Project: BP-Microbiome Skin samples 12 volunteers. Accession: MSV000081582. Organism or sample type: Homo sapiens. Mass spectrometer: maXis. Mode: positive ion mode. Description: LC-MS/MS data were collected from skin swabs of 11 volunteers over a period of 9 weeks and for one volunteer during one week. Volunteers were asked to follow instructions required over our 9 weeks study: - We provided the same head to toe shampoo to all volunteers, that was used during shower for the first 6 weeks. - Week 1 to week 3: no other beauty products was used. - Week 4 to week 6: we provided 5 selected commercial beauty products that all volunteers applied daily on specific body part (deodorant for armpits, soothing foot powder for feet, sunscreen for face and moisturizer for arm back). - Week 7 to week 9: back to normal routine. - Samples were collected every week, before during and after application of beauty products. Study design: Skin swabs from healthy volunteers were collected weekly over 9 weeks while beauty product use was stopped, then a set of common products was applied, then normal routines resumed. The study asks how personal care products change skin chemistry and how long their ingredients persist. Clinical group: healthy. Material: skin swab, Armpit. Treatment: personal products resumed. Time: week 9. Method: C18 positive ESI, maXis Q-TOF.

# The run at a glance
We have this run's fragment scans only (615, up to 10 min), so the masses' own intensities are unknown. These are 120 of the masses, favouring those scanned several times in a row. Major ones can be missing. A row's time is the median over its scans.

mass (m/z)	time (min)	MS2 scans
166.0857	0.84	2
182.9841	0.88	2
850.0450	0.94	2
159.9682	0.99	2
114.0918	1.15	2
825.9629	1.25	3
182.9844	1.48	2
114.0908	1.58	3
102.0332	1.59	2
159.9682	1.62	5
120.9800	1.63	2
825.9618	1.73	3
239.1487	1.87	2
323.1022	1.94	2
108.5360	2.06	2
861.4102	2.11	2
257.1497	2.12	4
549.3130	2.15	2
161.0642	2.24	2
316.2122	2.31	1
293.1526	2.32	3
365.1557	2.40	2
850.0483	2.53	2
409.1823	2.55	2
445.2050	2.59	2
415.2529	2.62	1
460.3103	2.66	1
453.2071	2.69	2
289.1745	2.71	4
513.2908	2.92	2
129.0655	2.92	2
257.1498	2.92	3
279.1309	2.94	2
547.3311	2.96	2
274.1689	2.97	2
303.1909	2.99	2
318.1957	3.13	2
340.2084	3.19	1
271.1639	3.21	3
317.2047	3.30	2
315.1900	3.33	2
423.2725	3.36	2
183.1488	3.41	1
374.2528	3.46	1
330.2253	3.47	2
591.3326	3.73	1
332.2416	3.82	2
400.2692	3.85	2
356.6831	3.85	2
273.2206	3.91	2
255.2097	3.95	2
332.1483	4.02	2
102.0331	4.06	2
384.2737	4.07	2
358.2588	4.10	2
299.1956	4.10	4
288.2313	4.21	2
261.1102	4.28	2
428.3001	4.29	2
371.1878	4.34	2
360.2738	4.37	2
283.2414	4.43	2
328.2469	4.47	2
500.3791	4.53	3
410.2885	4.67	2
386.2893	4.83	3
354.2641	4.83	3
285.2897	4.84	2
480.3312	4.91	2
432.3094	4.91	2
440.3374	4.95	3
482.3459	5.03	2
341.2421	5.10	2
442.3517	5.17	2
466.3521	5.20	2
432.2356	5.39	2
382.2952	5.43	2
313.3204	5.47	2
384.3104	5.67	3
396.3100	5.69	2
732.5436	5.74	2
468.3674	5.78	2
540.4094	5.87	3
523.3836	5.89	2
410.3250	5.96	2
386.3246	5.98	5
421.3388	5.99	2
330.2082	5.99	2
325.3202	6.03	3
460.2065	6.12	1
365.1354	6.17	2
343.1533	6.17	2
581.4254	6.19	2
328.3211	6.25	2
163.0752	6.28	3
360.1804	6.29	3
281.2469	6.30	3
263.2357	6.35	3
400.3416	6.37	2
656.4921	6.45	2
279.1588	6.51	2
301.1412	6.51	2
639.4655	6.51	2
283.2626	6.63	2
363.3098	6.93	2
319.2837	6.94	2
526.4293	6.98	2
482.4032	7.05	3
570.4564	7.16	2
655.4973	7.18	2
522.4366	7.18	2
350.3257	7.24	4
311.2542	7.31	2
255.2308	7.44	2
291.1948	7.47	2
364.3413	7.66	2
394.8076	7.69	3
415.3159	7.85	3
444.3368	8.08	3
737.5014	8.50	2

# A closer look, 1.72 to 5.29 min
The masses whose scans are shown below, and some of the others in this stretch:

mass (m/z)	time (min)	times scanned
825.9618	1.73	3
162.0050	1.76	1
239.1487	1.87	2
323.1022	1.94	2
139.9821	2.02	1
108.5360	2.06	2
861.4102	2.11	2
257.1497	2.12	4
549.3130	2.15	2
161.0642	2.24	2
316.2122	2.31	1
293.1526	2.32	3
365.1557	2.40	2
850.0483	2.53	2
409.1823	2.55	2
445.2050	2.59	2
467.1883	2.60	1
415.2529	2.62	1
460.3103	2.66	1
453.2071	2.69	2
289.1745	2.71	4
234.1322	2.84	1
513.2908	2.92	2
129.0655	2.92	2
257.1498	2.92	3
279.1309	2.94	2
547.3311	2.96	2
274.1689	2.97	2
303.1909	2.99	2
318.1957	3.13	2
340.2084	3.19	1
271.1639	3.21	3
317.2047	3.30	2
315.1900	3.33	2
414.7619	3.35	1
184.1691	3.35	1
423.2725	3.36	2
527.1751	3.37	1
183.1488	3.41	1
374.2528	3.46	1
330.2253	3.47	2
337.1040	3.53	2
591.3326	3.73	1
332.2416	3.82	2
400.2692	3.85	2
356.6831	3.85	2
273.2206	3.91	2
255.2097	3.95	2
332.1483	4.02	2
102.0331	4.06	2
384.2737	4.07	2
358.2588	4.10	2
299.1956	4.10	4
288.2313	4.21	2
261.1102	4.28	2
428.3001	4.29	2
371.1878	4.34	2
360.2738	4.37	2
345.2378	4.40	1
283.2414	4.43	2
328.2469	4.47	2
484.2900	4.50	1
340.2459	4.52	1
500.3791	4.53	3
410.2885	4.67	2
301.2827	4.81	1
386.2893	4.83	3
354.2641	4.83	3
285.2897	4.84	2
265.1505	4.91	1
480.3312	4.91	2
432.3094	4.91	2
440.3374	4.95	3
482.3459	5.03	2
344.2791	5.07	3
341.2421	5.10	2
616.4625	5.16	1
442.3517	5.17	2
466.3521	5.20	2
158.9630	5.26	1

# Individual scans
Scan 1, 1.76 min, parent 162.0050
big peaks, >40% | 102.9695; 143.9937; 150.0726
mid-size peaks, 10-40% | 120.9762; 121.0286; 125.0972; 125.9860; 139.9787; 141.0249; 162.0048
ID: Neutral losses: H2O to 143.9937.

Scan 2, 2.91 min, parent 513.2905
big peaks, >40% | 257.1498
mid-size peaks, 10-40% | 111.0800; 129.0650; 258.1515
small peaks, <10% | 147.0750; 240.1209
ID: The ion is C24H41N4O8+. (p = 0.94).
Annotated peaks: 111.0800: C7H11O+; 129.0650: C5H9N2O2+; 147.0750: C5H11N2O3+; 257.1498: C12H21N2O4+

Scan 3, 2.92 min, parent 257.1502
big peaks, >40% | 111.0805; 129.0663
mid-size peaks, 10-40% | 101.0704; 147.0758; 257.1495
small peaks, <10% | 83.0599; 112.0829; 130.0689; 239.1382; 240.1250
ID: The ion is C12H21N2O4+. (p = 1.00). Class: Carboxylic acids and derivatives.
Annotated peaks: 83.0599: C4H7N2+; 101.0704: C4H9N2O+; 111.0805: C7H11O+; 129.0663: C5H9N2O2+; 147.0758: C5H11N2O3+; 239.1382: C12H19N2O3+ (H2O lost); 240.1250: C12H18NO4+ (NH3 lost); 257.1495: C12H21N2O4+ (precursor)

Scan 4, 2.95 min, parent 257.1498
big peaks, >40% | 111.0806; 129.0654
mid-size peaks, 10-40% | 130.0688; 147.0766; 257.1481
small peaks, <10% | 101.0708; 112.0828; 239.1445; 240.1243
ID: Ion C12H21N2O4+, likely [M+H]+ of C12H20N2O4; structure open. (p = 0.98). Class: Carboxylic acids and derivatives.
Annotated peaks: 101.0708: C4H9N2O+; 111.0806: C7H11O+; 129.0654: C5H9N2O2+; 147.0766: C5H11N2O3+; 240.1243: C12H18NO4+ (NH3 lost); 257.1481: C12H21N2O4+ (precursor)

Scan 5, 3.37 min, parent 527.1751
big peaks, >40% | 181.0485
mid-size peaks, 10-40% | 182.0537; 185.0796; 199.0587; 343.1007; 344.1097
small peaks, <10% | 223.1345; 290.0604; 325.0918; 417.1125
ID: Ion C24H31O13+, likely [M+H]+ of C24H30O13; structure open. (p = 0.95).
Chance of each structure for C24H30O13 [M+H]+: COc1cc(C(=O)OCC2OC(Oc3cc(OC)c(OC)c(OC)c3)C(O)C(O)C2O)cc(OC)c1O, p=0.20; COc1cc(OC)c(OC2OC(COC(=O)c3cc(OC)c(O)c(OC)c3)C(O)C(O)C2O)c(OC)c1 (in silico), p=0.13; other, p=0.67
Annotated peaks: 181.0485: C9H9O4+; 185.0796: C9H13O4+; 199.0587: C9H11O5+; 223.1345: C13H19O3+; 325.0918: C15H17O8+; 343.1007: C15H19O9+

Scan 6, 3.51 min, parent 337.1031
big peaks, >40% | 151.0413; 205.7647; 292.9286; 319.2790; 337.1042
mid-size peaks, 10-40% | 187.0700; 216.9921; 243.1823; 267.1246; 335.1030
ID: Ion formula probably C18H18NaO5+. This ion alone may not settle the call. Some main peaks are unassigned, so the spectrum may be mixed.

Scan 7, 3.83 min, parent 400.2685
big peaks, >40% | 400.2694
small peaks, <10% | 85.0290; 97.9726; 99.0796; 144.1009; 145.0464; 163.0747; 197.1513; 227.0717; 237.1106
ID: [M+H]+ of CAR 14:2;O2, C21H37NO6 (rule-based lipid annotation).
Annotated peaks: 85.0290: C4H5O2+; 99.0796: C6H11O+; 144.1009: C7H14NO2+; 163.0747: C10H11O2+; 400.2694: C21H38NO6+ (precursor)

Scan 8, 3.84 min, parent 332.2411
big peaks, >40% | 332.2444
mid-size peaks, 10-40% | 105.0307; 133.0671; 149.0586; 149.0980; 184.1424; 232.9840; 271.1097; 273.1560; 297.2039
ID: Neutral losses: H2O + NH3 to 297.2039.

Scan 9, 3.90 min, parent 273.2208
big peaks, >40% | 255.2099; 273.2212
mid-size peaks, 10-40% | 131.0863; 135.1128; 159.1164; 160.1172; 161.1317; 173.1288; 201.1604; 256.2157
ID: The ion is C19H29O+. (p = 0.99).
Annotated peaks: 131.0863: C10H11+; 159.1164: C12H15+; 161.1317: C12H17+; 255.2099: C19H27+ (H2O lost); 273.2212: C19H29O+ (precursor)

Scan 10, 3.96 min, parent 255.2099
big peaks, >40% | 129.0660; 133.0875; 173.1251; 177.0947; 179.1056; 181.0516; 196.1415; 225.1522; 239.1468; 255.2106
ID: Ion formula probably C19H27+. This ion alone may not settle the call. Some main peaks are unassigned, so the spectrum may be mixed.

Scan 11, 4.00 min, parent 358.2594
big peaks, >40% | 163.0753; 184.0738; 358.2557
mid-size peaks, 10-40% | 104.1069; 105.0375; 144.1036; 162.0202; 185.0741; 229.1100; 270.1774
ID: Low-mass fragments fit 104.1069 C5H14NO+. Possible markers: 104.1069 (choline).

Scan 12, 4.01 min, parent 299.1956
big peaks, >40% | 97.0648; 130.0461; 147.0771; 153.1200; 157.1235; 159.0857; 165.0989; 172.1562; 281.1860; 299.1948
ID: Ion formula probably C15H27N2O4+. This scan alone may not settle the call.

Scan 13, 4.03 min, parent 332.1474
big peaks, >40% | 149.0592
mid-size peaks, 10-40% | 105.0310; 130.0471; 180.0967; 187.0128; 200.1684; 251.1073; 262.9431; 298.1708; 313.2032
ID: Ion formula probably C18H22NO5+. This scan alone may not settle the call.

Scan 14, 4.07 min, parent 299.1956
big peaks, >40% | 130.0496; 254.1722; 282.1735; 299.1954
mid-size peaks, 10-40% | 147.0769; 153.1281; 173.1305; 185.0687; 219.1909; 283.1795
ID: Ion formula probably C15H27N2O4+.

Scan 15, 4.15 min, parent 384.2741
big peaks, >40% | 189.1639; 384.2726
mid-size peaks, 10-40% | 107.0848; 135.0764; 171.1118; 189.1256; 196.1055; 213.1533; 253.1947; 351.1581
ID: Ion formula probably C21H38NO5+. This scan alone may not settle the call. Some main peaks are unassigned, so the spectrum may be mixed.

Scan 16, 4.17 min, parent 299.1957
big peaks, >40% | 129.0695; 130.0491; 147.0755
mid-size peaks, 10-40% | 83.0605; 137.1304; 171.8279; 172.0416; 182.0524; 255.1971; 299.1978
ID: Ion C15H27N2O4+, likely [M+H]+ of C15H26N2O4; structure open.

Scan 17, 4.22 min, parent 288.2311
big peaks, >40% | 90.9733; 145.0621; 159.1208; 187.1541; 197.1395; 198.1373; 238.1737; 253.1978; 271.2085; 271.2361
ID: Ion formula probably C19H30NO+. This scan alone may not settle the call. Some main peaks are unassigned, so the spectrum may be mixed.

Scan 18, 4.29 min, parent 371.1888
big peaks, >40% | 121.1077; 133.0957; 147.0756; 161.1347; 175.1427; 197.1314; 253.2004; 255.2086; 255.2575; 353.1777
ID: Ion formula probably C19H31O5S+. Some main peaks are unassigned, so the spectrum may be mixed.

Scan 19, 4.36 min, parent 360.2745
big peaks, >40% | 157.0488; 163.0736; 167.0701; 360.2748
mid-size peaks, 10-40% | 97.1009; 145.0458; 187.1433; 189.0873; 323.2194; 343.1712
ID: Ion formula probably C19H38NO5+. Some main peaks are unassigned, so the spectrum may be mixed.

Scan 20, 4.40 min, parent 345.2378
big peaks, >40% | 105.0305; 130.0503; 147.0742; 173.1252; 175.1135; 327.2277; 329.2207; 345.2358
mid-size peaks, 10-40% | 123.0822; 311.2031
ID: Ion formula probably C17H33N2O5+.

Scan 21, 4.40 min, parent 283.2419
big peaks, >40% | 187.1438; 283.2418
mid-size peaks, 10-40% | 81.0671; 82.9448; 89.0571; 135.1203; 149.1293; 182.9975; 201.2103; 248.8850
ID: Unassigned.

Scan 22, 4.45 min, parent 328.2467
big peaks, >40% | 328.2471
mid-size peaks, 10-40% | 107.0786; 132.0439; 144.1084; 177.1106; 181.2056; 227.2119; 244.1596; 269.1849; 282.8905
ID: Ion formula probably C18H34NO4+. This scan alone may not settle the call.

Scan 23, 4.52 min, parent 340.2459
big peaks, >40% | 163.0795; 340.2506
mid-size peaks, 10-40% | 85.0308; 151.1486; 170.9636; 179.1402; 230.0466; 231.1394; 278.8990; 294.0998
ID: Low-mass fragments fit 151.1486 C11H19+.

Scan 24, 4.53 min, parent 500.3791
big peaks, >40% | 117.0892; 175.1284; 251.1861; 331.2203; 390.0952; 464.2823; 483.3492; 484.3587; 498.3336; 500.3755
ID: Ion formula probably C24H54NO9+. Some main peaks are unassigned, so the spectrum may be mixed.

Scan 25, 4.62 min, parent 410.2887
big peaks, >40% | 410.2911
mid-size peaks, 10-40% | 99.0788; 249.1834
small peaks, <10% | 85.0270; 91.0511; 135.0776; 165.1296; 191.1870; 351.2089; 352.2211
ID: Level 3: CAR 16:3;O | C23H39NO5 | [M+H]+.
Annotated peaks: 85.0270: C4H5O2+; 249.1834: C16H25O2+; 410.2911: C23H40NO5+ (precursor)

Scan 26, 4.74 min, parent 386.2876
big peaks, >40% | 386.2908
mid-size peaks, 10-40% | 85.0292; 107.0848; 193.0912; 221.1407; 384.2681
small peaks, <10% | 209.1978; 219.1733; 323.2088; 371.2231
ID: Ion formula probably C21H40NO5+. This scan alone may not settle the call.

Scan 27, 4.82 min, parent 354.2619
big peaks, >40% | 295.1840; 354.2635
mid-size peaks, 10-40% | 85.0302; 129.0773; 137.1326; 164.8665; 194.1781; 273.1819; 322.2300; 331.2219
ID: Ion formula probably C20H36NO4+. This scan alone may not settle the call. Some main peaks are unassigned, so the spectrum may be mixed.

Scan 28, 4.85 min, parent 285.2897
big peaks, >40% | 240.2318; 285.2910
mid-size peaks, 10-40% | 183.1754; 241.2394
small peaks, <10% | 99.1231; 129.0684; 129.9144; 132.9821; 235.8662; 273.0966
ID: Ion formula probably C17H37N2O+. (p = 0.65).
Chance of each structure for C17H36N2O [M+H]+: N-[3-(Dimethylamino)propyl]dodecanamide, CCCCCCCCCCCC(=O)NCCCN(C)C, p=0.08; N-[2-(dimethylamino)ethyl]tridecanamide, CCCCCCCCCCCCC(=O)NCCN(C)C, p=0.07; N-[3-(ethylamino)propyl]dodecanamide, CCCCCCCCCCCC(=O)NCCCNCC, p=0.04; other, p=0.81
Annotated peaks: 183.1754: C12H23O+; 240.2318: C15H30NO+ (C2H7N lost); 285.2910: C17H37N2O+ (precursor)

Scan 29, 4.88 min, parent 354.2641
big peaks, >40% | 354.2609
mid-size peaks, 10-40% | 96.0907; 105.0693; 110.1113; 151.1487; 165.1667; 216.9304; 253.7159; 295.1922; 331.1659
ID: Ion formula probably C20H36NO4+. Some main peaks are unassigned, so the spectrum may be mixed.

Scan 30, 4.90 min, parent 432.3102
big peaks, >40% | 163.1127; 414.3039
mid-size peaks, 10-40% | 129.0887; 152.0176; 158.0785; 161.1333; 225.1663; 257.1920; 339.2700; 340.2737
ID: Ion formula probably C26H42NO4+. Some main peaks are unassigned, so the spectrum may be mixed.

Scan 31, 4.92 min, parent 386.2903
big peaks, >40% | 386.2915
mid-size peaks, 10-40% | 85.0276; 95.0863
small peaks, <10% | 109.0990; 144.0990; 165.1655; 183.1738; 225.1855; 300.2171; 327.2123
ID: Ion formula probably C21H40NO5+.

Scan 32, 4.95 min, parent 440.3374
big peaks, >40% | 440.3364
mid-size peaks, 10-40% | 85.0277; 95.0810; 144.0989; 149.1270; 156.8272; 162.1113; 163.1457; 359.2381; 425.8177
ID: Ion formula probably C25H46NO5+.

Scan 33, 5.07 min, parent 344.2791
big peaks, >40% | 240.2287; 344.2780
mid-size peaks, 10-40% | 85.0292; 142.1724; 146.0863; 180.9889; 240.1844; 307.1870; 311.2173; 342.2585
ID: Ion formula probably C19H38NO4+. Some main peaks are unassigned, so the spectrum may be mixed.

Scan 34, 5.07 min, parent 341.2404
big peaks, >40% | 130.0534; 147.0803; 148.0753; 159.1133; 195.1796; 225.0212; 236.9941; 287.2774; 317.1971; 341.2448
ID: The ion is C18H33N2O4+. This scan alone may not settle the call. Some main peaks are unassigned, so the spectrum may be mixed.

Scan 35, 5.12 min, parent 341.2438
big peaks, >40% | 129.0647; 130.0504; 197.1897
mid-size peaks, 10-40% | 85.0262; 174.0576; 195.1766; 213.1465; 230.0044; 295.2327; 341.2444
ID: The ion is C18H33N2O4+.

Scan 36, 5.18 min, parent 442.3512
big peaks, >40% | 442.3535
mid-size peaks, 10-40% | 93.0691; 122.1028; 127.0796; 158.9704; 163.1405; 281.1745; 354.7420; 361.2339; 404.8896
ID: Unknown.

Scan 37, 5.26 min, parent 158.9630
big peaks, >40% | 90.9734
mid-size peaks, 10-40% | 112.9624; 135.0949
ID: Ion formula probably C8O2P+. (p = 0.68)

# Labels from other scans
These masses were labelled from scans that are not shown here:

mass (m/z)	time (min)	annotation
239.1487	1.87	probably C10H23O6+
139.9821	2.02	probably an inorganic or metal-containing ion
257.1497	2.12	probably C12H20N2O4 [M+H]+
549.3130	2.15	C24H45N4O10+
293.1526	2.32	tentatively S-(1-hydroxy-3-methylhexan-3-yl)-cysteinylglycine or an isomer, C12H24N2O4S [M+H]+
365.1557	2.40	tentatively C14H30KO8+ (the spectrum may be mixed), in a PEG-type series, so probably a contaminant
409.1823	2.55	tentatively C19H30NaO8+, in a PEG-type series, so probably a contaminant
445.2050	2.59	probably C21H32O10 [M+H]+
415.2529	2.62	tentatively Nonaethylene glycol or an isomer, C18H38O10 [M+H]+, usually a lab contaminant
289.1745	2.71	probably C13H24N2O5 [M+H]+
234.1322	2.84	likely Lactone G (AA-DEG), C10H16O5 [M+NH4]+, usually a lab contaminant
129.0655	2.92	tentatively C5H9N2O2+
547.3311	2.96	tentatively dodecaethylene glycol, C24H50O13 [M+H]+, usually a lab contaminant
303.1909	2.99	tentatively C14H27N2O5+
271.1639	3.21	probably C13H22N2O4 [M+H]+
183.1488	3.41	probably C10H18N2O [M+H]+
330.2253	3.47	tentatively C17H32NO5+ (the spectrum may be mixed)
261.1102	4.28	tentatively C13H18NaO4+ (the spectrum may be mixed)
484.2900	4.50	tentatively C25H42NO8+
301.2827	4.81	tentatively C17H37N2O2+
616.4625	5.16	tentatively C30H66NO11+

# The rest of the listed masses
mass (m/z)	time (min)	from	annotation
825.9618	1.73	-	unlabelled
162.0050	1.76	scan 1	unlabelled
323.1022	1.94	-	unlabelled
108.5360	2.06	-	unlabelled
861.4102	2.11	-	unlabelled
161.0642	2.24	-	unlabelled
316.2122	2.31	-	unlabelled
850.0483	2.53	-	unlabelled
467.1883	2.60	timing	probably [M+Na]+ of the molecule that gives 445.2050 (C21H32O10)
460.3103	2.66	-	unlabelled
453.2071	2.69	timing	probably [M+K]+ of the molecule that gives 415.2529 (tentatively Nonaethylene glycol or an isomer), usually a lab contaminant
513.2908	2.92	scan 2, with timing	probably [2M+H]+ of the molecule that gives 257.1498 (C12H20N2O4)
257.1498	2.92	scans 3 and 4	probably C12H20N2O4 [M+H]+
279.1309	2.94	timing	probably [M+Na]+ of the molecule that gives 257.1498 (C12H20N2O4)
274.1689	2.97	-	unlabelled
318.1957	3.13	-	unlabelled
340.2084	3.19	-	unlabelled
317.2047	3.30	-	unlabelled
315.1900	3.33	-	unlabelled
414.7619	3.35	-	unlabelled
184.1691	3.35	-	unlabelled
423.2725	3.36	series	likely a PEG-type polymer or detergent, one of a series with steps of C2H4O
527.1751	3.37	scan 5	probably C24H30O13 [M+H]+
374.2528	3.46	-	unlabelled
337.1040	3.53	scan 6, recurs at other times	tentatively C18H18NaO5+ (the spectrum may be mixed) (perhaps background, or a peak's tail)
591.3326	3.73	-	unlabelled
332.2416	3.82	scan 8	unlabelled
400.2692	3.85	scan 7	CAR 14:2;O2, C21H37NO6 [M+H]+
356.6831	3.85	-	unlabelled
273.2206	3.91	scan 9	C19H29O+
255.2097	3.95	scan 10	tentatively C19H27+ (the spectrum may be mixed)
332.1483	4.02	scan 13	tentatively C18H22NO5+
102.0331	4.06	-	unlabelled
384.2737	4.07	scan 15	tentatively C21H38NO5+ (the spectrum may be mixed)
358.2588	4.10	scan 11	unlabelled
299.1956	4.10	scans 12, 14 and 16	probably C15H26N2O4 [M+H]+
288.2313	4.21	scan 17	tentatively C19H30NO+ (the spectrum may be mixed)
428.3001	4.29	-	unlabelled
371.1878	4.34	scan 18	tentatively C19H31O5S+ (the spectrum may be mixed)
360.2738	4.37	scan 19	tentatively C19H38NO5+ (the spectrum may be mixed)
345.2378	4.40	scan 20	tentatively C17H33N2O5+
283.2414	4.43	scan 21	unlabelled
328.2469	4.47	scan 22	tentatively C18H34NO4+
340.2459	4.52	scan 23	unlabelled
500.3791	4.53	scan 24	tentatively C24H54NO9+ (the spectrum may be mixed)
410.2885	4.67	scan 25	CAR 16:3;O, C23H39NO5 [M+H]+
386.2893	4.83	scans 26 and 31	tentatively C21H40NO5+
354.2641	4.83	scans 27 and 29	tentatively C20H36NO4+ (the spectrum may be mixed)
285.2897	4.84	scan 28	tentatively C17H37N2O+
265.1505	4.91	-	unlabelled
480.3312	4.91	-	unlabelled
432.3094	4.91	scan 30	tentatively C26H42NO4+ (the spectrum may be mixed)
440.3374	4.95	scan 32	tentatively C25H46NO5+
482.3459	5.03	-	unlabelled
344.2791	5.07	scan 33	tentatively C19H38NO4+ (the spectrum may be mixed)
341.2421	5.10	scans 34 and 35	probably C18H33N2O4+ (the spectrum may be mixed)
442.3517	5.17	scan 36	unlabelled
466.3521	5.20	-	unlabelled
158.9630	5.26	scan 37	tentatively C8O2P+

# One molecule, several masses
- At 2.59 min, 2 masses probably come from one molecule, C21H32O10: 445.2050 [M+H]+ and 467.1883 [M+Na]+.
- At 2.62 min, 2 masses probably come from one molecule, tentatively Nonaethylene glycol or an isomer (C18H38O10), usually a lab contaminant: 415.2529 [M+H]+ and 453.2071 [M+K]+.
- At 2.92 min, 3 masses probably come from one molecule, C12H20N2O4: 257.1498 [M+H]+, 279.1309 [M+Na]+ and 513.2908 [2M+H]+.